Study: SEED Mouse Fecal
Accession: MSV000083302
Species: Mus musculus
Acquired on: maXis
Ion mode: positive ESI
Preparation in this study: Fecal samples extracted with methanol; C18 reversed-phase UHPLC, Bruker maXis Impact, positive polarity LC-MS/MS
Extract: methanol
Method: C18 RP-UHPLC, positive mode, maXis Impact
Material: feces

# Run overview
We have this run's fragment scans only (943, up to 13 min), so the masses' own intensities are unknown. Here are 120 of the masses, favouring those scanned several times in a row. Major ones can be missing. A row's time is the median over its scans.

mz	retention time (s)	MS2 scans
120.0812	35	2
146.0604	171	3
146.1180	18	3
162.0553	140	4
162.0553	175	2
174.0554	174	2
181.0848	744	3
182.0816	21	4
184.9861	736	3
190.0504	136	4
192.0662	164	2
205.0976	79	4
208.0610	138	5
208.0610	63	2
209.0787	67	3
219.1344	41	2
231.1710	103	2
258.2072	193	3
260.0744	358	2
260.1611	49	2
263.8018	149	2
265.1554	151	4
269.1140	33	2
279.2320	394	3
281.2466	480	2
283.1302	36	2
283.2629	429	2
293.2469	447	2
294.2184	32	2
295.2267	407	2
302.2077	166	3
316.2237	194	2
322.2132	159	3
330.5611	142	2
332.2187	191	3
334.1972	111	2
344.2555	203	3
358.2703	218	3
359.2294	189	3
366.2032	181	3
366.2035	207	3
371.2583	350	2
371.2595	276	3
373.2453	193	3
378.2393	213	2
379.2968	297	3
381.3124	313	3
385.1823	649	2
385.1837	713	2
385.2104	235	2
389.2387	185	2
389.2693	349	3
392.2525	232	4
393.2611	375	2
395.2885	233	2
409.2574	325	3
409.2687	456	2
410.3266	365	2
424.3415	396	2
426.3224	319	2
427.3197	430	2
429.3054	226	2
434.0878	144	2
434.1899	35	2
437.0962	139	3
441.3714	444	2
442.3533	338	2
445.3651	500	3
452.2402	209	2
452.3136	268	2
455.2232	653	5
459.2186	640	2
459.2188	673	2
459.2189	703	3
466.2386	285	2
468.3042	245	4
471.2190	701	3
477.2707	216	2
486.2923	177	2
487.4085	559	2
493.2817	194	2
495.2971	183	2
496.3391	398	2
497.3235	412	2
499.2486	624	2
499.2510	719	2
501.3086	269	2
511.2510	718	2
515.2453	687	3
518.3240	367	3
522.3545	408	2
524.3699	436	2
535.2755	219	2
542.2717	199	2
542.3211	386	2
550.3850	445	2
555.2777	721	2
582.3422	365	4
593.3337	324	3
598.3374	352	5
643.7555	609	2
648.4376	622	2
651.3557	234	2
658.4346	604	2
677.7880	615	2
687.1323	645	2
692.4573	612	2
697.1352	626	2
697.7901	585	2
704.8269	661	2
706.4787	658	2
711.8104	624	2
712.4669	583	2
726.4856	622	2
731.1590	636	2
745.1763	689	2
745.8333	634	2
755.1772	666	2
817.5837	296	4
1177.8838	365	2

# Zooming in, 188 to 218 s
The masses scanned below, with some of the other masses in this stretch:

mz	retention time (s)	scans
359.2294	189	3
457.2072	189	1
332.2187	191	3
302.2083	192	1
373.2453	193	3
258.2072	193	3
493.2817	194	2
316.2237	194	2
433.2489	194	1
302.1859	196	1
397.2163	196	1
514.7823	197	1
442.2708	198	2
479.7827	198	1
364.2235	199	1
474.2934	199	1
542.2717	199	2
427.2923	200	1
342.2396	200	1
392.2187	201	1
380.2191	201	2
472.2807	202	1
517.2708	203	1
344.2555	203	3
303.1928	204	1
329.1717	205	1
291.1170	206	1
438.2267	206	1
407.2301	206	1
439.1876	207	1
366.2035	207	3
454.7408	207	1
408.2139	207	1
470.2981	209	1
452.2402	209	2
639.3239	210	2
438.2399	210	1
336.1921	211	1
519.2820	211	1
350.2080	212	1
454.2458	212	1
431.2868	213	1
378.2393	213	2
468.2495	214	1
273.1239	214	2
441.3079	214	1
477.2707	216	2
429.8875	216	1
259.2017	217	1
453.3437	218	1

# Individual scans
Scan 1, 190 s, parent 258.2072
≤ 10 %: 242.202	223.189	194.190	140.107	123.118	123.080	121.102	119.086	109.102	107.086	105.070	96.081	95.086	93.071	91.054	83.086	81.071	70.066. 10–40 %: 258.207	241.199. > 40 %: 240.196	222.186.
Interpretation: Fragment formulas: 240.196 C14H26NO2+, 222.186 C14H24NO+, 95.086 C7H11+, 81.071 C6H9+. Ion C14H28NO3+, likely [M+H]+ of C14H27NO3; structure open.
Ranked candidates for C14H27NO3 [M+H]+:
CC1NC(CCCCCCCC(=O)O)CCC1O: 0.21
not listed: 0.79

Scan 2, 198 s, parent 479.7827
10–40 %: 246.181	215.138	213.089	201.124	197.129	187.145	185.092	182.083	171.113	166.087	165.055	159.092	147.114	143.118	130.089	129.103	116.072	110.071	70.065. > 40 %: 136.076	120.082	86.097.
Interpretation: Fragments with one fitting formula: 120.082 C8H10N+, 116.072 C5H10NO2+, 86.097 C5H12N+, 70.065 C4H8N+. Commonly read as 120.082 (phenylalanine immonium), 86.097 (leucine or isoleucine immonium), 70.065 (proline immonium), though other structures fit.

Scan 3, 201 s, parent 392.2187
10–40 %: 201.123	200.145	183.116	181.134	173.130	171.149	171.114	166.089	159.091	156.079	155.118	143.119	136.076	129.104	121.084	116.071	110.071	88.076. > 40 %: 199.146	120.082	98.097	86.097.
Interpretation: Fragments with one fitting formula: 143.119 C7H15N2O+, 120.082 C8H10N+, 116.071 C5H10NO2+, 98.097 C6H12N+, 86.097 C5H12N+. Commonly read as 120.082 (phenylalanine immonium), 86.097 (leucine or isoleucine immonium), though other structures fit. Ranked ion formulas (unconfirmed): C20H30N3O5+ 0.15.

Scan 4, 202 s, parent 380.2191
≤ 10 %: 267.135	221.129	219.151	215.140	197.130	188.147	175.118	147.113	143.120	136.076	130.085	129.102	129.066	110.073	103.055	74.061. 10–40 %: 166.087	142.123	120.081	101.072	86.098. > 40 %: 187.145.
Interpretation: Fragments: 187.145 C9H19N2O2+, 166.087 C9H12NO2+, 142.123 C8H16NO+, 120.081 C8H10N+, 101.072 C4H9N2O+, 86.098 C5H12N+. [M+H]+ of C19H29N3O5; a weak lead is Thr-Ile-Phe, CCC(C)C(NC(=O)C(N)C(C)O)C(=O)NC(Cc1ccccc1)C(=O)O or something close to it. Class: Polypeptides.
Ranked candidates for C19H29N3O5 [M+H]+:
Thr-Ile-Phe, CCC(C)C(NC(=O)C(N)C(C)O)C(=O)NC(Cc1ccccc1)C(=O)O: 0.44
Thr-Leu-Phe, CC(C)CC(NC(=O)C(N)C(C)O)C(=O)NC(Cc1ccccc1)C(=O)O: 0.07
not listed: 0.49

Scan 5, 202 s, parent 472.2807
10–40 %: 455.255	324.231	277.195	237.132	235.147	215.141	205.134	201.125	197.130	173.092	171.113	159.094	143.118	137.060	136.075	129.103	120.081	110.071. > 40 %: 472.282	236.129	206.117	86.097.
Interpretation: Mass differences fit NH3 to 455.255. Ion C26H38N3O5+, likely [M+H]+ of C26H37N3O5; structure open. Class: Phenols. A better scan would help confirm this.
Ranked candidates for C26H37N3O5 [M+H]+:
COc1cc(CCC(=O)NCCCN(CCCCN)C(=O)CCc2ccc(O)cc2)ccc1O (in silico): 0.11
COc1cc(CCC(=O)N(CCCCN)CCCNC(=O)CCc2ccc(O)cc2)ccc1O (in silico): 0.04
not listed: 0.85

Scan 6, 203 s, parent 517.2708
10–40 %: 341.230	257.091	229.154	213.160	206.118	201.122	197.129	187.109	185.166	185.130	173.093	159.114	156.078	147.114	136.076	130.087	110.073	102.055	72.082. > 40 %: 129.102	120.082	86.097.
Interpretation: Fragments with one fitting formula: 120.082 C8H10N+, 102.055 C4H8NO2+, 86.097 C5H12N+, 72.082 C4H10N+. Commonly read as 120.082 (phenylalanine immonium), 86.097 (leucine or isoleucine immonium), though other structures fit.

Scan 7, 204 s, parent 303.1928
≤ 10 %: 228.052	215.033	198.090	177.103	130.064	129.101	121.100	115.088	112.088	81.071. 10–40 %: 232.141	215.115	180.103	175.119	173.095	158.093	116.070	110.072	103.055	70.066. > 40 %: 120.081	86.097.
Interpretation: Ion formula probably C14H27N2O5+. This spectrum alone may not be enough to confirm it.

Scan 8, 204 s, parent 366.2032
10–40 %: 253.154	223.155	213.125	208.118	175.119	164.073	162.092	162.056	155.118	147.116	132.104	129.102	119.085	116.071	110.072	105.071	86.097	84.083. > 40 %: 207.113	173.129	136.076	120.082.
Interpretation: Fragments: 207.113 C11H15N2O2+, 173.129 C8H17N2O2+, 136.076 C8H10NO+, 120.082 C8H10N+. Ion C18H28N3O5+, likely [M+H]+ of C18H27N3O5; structure open.
Ranked candidates for C18H27N3O5 [M+H]+:
Ser-Phe-Leu, CC(C)CC(NC(=O)C(Cc1ccccc1)NC(=O)C(N)CO)C(=O)O: 0.15
Ser-Leu-Phe, CC(C)CC(NC(=O)C(N)CO)C(=O)NC(Cc1ccccc1)C(=O)O: 0.11
Leu-Ser-Phe, CC(C)CC(N)C(=O)NC(CO)C(=O)NC(Cc1ccccc1)C(=O)O: 0.09
Ser-Phe-Ile, CCC(C)C(NC(=O)C(Cc1ccccc1)NC(=O)C(N)CO)C(=O)O: 0.06
Phe-Ser-Ile, CCC(C)C(NC(=O)C(CO)NC(=O)C(N)Cc1ccccc1)C(=O)O: 0.06
not listed: 0.53

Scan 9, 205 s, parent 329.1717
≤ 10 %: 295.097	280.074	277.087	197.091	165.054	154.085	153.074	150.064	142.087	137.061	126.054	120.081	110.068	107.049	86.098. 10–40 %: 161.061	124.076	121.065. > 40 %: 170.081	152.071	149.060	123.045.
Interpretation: Fragments with one fitting formula: 120.081 C8H10N+, 86.098 C5H12N+. Ranked ion formulas (unconfirmed): C15H25N2O6+ 0.25.

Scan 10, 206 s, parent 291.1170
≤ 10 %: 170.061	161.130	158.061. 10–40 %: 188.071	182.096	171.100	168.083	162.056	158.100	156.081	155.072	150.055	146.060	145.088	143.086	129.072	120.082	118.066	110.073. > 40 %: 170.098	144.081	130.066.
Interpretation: Assigned ions: 170.098 C12H12N+, 156.081 C11H10N+, 144.081 C10H10N+, 130.066 C9H8N+. Ion C15H19N2O2S+, likely [M+H]+ of C15H18N2O2S; structure open.
Ranked candidates for C15H18N2O2S [M+H]+:
CSCCC1NC(C(=O)O)Cc2c1[nH]c1ccccc21 (in silico): 0.18
not listed: 0.82

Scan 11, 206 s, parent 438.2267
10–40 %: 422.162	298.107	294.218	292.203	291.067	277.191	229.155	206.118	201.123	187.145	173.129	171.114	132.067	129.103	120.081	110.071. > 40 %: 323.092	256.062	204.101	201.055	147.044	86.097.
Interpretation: Fragments with one fitting formula: 120.081 C8H10N+, 86.097 C5H12N+. Commonly read as 120.081 (phenylalanine immonium), 86.097 (leucine or isoleucine immonium), though other structures fit.

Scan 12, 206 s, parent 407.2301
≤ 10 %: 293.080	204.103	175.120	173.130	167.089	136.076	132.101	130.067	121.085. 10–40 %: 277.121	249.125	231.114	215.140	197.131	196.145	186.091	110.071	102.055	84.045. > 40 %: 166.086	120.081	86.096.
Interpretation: Fragments: 120.081 C8H10N+, 86.096 C5H12N+. [M+H]+ of C20H30N4O5; a weak lead is Gln-Leu-Phe, CC(C)CC(NC(=O)C(N)CCC(N)=O)C(=O)NC(Cc1ccccc1)C(=O)O or something close to it. Class: Polypeptides.

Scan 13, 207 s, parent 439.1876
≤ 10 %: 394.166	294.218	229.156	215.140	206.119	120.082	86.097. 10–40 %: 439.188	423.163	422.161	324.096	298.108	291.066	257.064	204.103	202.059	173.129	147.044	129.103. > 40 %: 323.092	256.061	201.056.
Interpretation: Mass differences fit NH3 to 422.161. Assigned ions: 422.161 C24H24NO6+, 323.092 C19H15O5+, 256.061 C14H10NO4+, 201.056 C12H9O3+. Ion C24H27N2O6+, likely [M+H]+ of C24H26N2O6; structure open.

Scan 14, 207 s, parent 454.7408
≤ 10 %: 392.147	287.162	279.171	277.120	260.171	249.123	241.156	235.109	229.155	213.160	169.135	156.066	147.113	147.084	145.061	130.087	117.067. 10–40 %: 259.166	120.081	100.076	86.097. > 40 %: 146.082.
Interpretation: Fragments with one fitting formula: 146.082 C6H12NO3+, 120.081 C8H10N+, 86.097 C5H12N+. Commonly read as 120.081 (phenylalanine immonium), 86.097 (leucine or isoleucine immonium), though other structures fit.

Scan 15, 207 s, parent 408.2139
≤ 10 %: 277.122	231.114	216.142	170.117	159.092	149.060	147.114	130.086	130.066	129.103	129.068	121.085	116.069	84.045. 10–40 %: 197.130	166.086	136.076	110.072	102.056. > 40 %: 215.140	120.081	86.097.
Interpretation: Assigned ions: 215.140 C10H19N2O3+, 120.081 C8H10N+. [M+H]+ of C20H29N3O6; a weak lead is Glu-Leu-Phe, CC(C)CC(NC(=O)C(N)CCC(=O)O)C(=O)NC(Cc1ccccc1)C(=O)O or something close to it. Class: Polypeptides.

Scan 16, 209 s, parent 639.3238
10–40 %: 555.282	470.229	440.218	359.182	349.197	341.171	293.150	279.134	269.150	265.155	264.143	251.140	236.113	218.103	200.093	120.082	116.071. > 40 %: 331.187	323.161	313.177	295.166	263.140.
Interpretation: Fragment formulas: 313.177 C15H25N2O5+, 295.166 C15H23N2O4+, 263.140 C14H19N2O3+. Ion formula probably C30H47N4O11+.
Ranked candidates for C30H46N4O11 [M+H]+:
CC(C)CC(NC(=O)C(NCC(=O)C(O)C(O)C(O)CO)C(C)O)C(=O)NC(Cc1ccccc1)C(=O)N1CCCC1C(=O)O (in silico): 0.14
not listed: 0.86

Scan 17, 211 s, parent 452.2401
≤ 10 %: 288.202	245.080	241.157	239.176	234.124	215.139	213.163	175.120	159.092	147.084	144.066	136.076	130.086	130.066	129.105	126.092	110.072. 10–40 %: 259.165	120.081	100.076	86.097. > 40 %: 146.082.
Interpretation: Ion C22H34N3O7+, likely [M+H]+ of C22H33N3O7; structure open. Class: Carboxylic acids and derivatives. A better scan would help confirm this.

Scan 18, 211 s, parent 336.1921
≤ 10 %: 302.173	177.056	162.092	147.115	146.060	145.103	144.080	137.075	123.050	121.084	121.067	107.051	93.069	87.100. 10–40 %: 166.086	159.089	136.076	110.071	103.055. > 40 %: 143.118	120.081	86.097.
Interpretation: Ion C17H26N3O4+, likely [M+H]+ of C17H25N3O4; structure open. A better scan would help confirm this.
Ranked candidates for C17H25N3O4 [M+H]+:
Gly-Phe-Leu, CC(C)CC(NC(=O)C(Cc1ccccc1)NC(=O)CN)C(=O)O: 0.06
Gly-Phe-Ile, CCC(C)C(NC(=O)C(Cc1ccccc1)NC(=O)CN)C(=O)O: 0.06
Phe-Gly-Leu, CC(C)CC(NC(=O)CNC(=O)C(N)Cc1ccccc1)C(=O)O: 0.04
Phe-Gly-Ile, CCC(C)C(NC(=O)CNC(=O)C(N)Cc1ccccc1)C(=O)O: 0.03
Gly-Leu-Phe, CC(C)CC(NC(=O)CN)C(=O)NC(Cc1ccccc1)C(=O)O: 0.03
not listed: 0.78

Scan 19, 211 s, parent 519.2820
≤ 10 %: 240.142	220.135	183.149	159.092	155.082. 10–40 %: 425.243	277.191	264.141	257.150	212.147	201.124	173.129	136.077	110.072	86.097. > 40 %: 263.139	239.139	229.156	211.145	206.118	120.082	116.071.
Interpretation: Assigned product ions: 263.139 C14H19N2O3+, 239.139 C12H19N2O3+, 211.145 C11H19N2O2+, 206.118 C12H16NO2+, 120.082 C8H10N+, 116.071 C5H10NO2+. Ion C26H39N4O7+, likely [M+H]+ of C26H38N4O7; structure open. Class: Carboxylic acids and derivatives.

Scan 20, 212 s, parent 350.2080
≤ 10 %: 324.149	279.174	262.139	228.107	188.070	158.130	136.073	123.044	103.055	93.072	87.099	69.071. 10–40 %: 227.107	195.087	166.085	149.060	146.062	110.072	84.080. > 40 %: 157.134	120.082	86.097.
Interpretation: Assigned ions: 120.082 C8H10N+, 86.097 C5H12N+. [M+H]+ of C18H27N3O4; a weak lead is Ala-Leu-Phe, CC(C)CC(NC(=O)C(C)N)C(=O)NC(Cc1ccccc1)C(=O)O or something close to it.
Ranked candidates for C18H27N3O4 [M+H]+:
Ala-Leu-Phe, CC(C)CC(NC(=O)C(C)N)C(=O)NC(Cc1ccccc1)C(=O)O: 0.06
Ala-Ile-Phe, CCC(C)C(NC(=O)C(C)N)C(=O)NC(Cc1ccccc1)C(=O)O: 0.05
Ala-Phe-Leu, CC(C)CC(NC(=O)C(Cc1ccccc1)NC(=O)C(C)N)C(=O)O: 0.05
Leu-Ala-Phe, CC(C)CC(N)C(=O)NC(C)C(=O)NC(Cc1ccccc1)C(=O)O: 0.04
not listed: 0.80

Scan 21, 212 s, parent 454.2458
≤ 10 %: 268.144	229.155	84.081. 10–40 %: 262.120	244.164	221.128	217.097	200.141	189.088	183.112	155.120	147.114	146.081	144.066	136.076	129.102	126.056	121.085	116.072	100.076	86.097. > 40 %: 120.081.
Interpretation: Fragments with one fitting formula: 155.120 C8H15N2O+, 146.081 C6H12NO3+, 144.066 C6H10NO3+, 120.081 C8H10N+, 86.097 C5H12N+. Commonly read as 120.081 (phenylalanine immonium), 86.097 (leucine or isoleucine immonium), though other structures fit. Ranked ion formulas (unconfirmed): C24H32N5O4+ 0.12.

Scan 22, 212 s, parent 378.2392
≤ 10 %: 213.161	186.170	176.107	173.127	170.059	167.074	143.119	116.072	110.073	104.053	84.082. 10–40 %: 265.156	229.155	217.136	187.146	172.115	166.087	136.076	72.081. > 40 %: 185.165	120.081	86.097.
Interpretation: Ion C20H32N3O4+, likely [M+H]+ of C20H31N3O4; structure open. Class: Polypeptides.
Ranked candidates for C20H31N3O4 [M+H]+:
Val-Leu-Phe, CC(C)CC(NC(=O)C(N)C(C)C)C(=O)NC(Cc1ccccc1)C(=O)O: 0.19
Val-Ile-Phe, CCC(C)C(NC(=O)C(N)C(C)C)C(=O)NC(Cc1ccccc1)C(=O)O: 0.08
not listed: 0.73

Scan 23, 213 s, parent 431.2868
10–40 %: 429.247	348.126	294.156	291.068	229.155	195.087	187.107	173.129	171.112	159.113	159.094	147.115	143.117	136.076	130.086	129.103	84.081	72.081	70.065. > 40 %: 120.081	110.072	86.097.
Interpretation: Ion C20H39N4O6+, likely [M+H]+ of C20H38N4O6; structure open. A better scan would help confirm this.

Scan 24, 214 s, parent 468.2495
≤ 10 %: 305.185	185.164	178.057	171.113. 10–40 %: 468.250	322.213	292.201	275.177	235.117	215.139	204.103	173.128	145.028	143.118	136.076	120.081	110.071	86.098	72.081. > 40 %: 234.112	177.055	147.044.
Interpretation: Assigned product ions: 322.213 C17H28N3O3+, 234.112 C13H16NO3+, 204.103 C12H14NO2+, 177.055 C10H9O3+, 147.044 C9H7O2+, 120.081 C8H10N+. [M+H]+ of C26H33N3O5; a weak lead is COc1cc(C=CC(=O)NCCCCNCCCNC(=O)C=Cc2ccc(O)cc2)ccc1O or something close to it.
Ranked candidates for C26H33N3O5 [M+H]+:
COc1cc(C=CC(=O)NCCCCNCCCNC(=O)C=Cc2ccc(O)cc2)ccc1O: 0.06
COc1cc(C=CC(=O)NCCCNCCCCNC(=O)C=Cc2ccc(O)cc2)ccc1O: 0.05
COc1cc(C=CC(=O)N(CCCCN)CCCNC(=O)C=Cc2ccc(O)cc2)ccc1O: 0.04
COc1cc(C=CC(=O)N(CCCN)CCCCNC(=O)C=Cc2ccc(O)cc2)ccc1O: 0.04
COc1cc(C=CC(=O)NCCCN(CCCCN)C(=O)C=Cc2ccc(O)cc2)ccc1O: 0.03
not listed: 0.78

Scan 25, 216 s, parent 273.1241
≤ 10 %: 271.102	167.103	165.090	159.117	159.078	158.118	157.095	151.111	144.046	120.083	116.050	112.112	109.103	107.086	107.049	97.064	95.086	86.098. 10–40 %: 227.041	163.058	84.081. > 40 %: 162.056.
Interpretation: Ranked ion formulas (unconfirmed): C15H17N2O3+ 0.60. Top candidate: [M+H]+ of C15H16N2O3. Assuming C15H17N2O3+: assigned ions: 162.056 C9H8NO2+, 84.081 C5H10N+.

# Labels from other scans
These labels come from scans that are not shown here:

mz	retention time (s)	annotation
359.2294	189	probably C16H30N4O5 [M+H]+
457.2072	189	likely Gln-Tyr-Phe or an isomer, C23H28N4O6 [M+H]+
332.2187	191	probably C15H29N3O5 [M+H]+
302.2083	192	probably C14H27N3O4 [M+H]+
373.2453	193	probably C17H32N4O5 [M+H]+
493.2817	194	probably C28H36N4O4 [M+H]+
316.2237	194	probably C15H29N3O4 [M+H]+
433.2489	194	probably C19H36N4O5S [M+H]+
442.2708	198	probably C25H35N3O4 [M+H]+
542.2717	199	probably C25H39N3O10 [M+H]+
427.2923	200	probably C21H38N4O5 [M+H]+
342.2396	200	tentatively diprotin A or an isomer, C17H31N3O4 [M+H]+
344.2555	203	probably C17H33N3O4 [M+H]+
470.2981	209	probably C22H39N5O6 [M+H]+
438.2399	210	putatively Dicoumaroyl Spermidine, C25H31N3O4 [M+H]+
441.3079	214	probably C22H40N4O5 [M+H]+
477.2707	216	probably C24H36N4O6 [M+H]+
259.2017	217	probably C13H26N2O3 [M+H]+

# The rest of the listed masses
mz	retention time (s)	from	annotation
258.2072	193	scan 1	probably C14H27NO3 [M+H]+
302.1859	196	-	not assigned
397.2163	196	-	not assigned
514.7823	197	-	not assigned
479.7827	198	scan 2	not assigned
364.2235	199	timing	probably [M+Na]+ of the molecule that gives 342.2396 (tentatively diprotin A or an isomer)
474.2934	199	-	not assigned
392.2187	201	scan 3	not assigned
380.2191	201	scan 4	tentatively Thr-Ile-Phe or an isomer, C19H29N3O5 [M+H]+
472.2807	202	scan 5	probably C26H37N3O5 [M+H]+
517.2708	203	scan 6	not assigned
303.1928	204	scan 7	tentatively C14H27N2O5+
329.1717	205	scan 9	not assigned
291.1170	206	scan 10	probably C15H18N2O2S [M+H]+
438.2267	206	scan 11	not assigned
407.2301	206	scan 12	tentatively Gln-Leu-Phe or an isomer, C20H30N4O5 [M+H]+
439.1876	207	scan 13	probably C24H26N2O6 [M+H]+
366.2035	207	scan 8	probably C18H27N3O5 [M+H]+
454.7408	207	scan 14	not assigned
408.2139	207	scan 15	tentatively Glu-Leu-Phe or an isomer, C20H29N3O6 [M+H]+
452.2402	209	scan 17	probably C22H33N3O7 [M+H]+
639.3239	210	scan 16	tentatively C30H47N4O11+
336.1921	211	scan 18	probably C17H25N3O4 [M+H]+
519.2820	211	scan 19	probably C26H38N4O7 [M+H]+
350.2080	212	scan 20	tentatively Ala-Leu-Phe or an isomer, C18H27N3O4 [M+H]+
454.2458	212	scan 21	not assigned
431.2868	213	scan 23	probably C20H38N4O6 [M+H]+
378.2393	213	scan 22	probably C20H31N3O4 [M+H]+
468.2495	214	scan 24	tentatively COc1cc(C=CC(=O)NCCCCNCCCNC(=O)C=Cc2ccc(O)cc2)ccc1O or an isomer, C26H33N3O5 [M+H]+
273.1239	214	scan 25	not assigned
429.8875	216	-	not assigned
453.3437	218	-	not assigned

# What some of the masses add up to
- At 200 s, 2 masses probably come from one molecule, tentatively diprotin A or an isomer (C17H31N3O4): 342.2396 [M+H]+ and 364.2235 [M+Na]+.